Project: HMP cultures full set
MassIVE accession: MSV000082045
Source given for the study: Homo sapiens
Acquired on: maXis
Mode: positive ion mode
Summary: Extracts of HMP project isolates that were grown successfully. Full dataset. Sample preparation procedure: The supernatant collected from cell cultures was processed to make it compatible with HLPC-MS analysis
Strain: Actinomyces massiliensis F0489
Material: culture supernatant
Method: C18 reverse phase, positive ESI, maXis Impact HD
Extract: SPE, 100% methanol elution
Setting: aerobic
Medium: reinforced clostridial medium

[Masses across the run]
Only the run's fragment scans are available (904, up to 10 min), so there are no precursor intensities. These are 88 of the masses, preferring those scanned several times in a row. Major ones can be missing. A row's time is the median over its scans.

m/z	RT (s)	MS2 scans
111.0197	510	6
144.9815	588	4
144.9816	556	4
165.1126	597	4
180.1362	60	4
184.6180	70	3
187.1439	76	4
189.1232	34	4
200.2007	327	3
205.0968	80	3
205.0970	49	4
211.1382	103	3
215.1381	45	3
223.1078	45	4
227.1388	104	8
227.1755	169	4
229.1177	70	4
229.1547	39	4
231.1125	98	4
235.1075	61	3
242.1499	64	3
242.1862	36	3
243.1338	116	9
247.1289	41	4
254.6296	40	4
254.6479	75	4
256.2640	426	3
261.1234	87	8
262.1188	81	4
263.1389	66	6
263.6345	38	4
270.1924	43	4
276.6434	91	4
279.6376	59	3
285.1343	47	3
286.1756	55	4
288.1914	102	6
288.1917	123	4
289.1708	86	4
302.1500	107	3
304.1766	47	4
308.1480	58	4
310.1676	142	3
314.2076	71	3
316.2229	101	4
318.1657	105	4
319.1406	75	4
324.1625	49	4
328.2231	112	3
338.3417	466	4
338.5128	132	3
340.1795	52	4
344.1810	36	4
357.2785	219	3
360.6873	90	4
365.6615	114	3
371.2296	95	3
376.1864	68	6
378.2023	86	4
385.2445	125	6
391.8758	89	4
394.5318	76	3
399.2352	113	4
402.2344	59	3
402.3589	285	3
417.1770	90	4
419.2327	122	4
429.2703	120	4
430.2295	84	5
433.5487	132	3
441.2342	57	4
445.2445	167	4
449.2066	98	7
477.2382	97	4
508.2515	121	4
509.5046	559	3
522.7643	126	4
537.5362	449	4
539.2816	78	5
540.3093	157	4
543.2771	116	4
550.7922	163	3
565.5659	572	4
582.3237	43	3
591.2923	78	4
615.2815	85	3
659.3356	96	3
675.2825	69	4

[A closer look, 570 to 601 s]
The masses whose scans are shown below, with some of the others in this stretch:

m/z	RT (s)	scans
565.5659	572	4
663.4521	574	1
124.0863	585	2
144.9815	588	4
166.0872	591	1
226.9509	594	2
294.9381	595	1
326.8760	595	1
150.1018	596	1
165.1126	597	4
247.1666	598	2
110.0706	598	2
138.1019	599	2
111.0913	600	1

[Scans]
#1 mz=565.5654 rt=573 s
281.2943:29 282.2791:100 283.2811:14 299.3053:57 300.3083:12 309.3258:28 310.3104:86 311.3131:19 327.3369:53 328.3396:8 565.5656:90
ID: Likely N-[2-(hexadecanoylamino)ethyl]octadecanamide, CCCCCCCCCCCCCCCCCC(=O)NCCNC(=O)CCCCCCCCCCCCCCC or a close isomer (C36H72N2O2, [M+H]+). Estimated probability 0.73. Likely class: Fatty Acyls.
Peak assignments:
- 281.2943 C18H37N2+
- 282.2791 C18H36NO+
- 299.3053 C18H39N2O+
- 309.3258 C20H41N2+
- 310.3104 C20H40NO+
- 327.3369 C20H43N2O+
- 565.5656 precursor

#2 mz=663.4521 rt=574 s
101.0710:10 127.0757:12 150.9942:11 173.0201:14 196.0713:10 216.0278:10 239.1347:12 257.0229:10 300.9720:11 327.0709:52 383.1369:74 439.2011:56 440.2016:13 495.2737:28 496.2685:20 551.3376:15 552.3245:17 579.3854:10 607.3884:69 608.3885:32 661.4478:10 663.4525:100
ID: Ion C42H64O4P+, likely [M+H]+ of C42H63O4P; structure open.

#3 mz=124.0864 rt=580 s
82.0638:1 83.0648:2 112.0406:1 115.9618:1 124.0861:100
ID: Best ion formula, uncertain: C6H10N3+.

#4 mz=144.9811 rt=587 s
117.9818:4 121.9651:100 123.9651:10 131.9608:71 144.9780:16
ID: Reads as inorganic or metal-containing ion. Estimated probability 0.80.

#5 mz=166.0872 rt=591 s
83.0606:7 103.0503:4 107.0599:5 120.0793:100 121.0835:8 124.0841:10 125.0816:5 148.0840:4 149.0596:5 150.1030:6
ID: Tentatively Phenylalanine, NC(Cc1ccccc1)C(=O)O (C9H11NO2, [M+H]+). A better scan would help confirm this. Estimated probability 0.66.
Peak assignments:
- 149.0596 C9H9O2+
Ranked candidates for C9H11NO2 [M+H]+:
- Phenylalanine, NC(Cc1ccccc1)C(=O)O: 0.66
- not listed: 0.34

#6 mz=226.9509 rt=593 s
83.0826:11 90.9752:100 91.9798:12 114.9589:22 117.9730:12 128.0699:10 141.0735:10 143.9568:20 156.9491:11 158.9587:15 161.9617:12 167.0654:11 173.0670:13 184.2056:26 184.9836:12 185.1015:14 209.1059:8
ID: Best ion formula, uncertain: C5H7O4S3+. A better scan would help confirm this. Much of the strong signal is not assigned to this ion.

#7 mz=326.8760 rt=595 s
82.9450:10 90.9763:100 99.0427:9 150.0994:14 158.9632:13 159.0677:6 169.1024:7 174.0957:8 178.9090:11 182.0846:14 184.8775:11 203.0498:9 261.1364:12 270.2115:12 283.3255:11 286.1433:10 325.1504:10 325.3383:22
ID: Reads as salt cluster ion (C2H4O4Cl2F3Na3K+). A better scan would help confirm this. Estimated probability 0.95.

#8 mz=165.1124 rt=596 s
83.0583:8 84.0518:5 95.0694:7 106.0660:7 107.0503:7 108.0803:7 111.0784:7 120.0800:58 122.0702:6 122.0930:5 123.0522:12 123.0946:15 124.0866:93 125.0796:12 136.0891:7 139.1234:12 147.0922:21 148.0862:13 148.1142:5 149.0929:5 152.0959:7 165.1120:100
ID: Best ion formula, uncertain: C8H13N4+. A better scan would help confirm this.

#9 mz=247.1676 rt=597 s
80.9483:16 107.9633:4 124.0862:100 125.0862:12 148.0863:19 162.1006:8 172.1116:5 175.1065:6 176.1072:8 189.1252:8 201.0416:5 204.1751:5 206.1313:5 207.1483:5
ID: Best ion formula, uncertain: C12H19N6+. A better scan would help confirm this. Estimated probability 0.90.
Peak assignments:
- 124.0862 C6H10N3+
- 148.0863 C8H10N3+

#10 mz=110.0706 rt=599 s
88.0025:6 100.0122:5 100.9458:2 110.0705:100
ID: Best ion formula, uncertain: C5H8N3+.

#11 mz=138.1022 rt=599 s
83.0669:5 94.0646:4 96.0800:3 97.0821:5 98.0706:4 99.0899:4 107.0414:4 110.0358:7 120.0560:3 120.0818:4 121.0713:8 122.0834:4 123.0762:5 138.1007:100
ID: Ion C7H12N3+, likely [M+H]+ of C7H11N3; structure open.

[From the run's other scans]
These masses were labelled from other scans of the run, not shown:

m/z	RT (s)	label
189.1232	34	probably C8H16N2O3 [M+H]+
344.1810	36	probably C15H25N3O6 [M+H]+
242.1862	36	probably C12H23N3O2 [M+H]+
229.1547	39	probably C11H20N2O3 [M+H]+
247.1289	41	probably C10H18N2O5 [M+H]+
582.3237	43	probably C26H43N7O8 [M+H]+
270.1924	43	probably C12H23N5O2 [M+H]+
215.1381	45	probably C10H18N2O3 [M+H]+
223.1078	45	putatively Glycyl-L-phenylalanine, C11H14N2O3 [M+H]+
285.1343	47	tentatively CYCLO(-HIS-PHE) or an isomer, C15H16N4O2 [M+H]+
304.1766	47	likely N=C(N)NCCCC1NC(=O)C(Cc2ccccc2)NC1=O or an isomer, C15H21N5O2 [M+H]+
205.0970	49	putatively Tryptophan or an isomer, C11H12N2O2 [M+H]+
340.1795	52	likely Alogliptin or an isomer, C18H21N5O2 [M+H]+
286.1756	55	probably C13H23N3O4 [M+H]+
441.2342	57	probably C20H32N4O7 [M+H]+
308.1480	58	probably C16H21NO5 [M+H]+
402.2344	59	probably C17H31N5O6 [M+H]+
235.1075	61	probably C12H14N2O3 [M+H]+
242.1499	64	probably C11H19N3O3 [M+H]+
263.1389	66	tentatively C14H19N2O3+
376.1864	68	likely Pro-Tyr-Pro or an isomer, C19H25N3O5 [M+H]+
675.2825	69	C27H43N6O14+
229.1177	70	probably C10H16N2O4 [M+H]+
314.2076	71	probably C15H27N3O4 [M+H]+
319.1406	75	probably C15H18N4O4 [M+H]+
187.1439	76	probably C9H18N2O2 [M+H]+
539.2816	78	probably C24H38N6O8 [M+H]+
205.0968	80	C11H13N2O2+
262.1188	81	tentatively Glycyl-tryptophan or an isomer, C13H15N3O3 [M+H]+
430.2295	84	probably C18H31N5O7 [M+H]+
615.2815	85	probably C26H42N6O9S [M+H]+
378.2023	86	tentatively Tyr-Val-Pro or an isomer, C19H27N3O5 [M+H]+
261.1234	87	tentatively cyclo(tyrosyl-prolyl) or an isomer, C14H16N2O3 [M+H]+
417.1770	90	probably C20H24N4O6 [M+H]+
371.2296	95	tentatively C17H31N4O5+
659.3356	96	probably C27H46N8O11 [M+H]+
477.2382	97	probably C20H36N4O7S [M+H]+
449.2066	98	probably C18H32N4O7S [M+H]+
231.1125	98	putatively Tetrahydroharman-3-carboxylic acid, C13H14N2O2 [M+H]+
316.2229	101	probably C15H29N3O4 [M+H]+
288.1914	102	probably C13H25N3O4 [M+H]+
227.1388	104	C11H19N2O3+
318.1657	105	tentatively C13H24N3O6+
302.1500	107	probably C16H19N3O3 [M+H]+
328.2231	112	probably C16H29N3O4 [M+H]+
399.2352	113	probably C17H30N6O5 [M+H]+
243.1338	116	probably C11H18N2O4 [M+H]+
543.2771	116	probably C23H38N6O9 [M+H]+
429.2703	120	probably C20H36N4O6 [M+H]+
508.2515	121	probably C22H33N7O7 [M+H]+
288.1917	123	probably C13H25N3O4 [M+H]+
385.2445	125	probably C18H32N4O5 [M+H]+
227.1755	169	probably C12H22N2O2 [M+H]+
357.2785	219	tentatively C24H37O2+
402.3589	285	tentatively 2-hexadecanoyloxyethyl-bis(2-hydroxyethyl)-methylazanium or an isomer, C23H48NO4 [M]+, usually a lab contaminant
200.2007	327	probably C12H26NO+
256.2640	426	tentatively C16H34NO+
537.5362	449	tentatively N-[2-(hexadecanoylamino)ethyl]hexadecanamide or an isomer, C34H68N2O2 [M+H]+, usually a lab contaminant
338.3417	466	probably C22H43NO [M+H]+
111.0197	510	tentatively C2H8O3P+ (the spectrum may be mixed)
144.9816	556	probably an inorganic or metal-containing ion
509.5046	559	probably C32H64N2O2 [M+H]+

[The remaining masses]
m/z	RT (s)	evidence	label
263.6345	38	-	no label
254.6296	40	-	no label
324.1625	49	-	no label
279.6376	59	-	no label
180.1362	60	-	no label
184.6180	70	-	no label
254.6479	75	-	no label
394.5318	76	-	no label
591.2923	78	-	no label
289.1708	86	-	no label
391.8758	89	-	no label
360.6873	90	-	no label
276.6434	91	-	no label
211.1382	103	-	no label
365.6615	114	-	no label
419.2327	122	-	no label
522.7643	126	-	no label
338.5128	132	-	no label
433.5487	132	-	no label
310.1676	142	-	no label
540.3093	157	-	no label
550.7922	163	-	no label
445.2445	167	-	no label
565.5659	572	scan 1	likely N-[2-(hexadecanoylamino)ethyl]octadecanamide or an isomer, C36H72N2O2 [M+H]+, usually a lab contaminant
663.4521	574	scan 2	probably C42H63O4P [M+H]+
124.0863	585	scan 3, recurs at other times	tentatively C6H10N3+ (perhaps background, or a peak's tail)
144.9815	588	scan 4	probably an inorganic or metal-containing ion
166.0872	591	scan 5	tentatively Phenylalanine, C9H11NO2 [M+H]+
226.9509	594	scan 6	tentatively C5H7O4S3+ (the spectrum may be mixed)
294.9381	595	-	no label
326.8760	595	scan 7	probably a salt cluster ion
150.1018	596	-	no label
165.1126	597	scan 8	tentatively C8H13N4+
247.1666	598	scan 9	tentatively C12H19N6+
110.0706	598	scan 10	tentatively C5H8N3+
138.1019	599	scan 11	probably C7H11N3 [M+H]+
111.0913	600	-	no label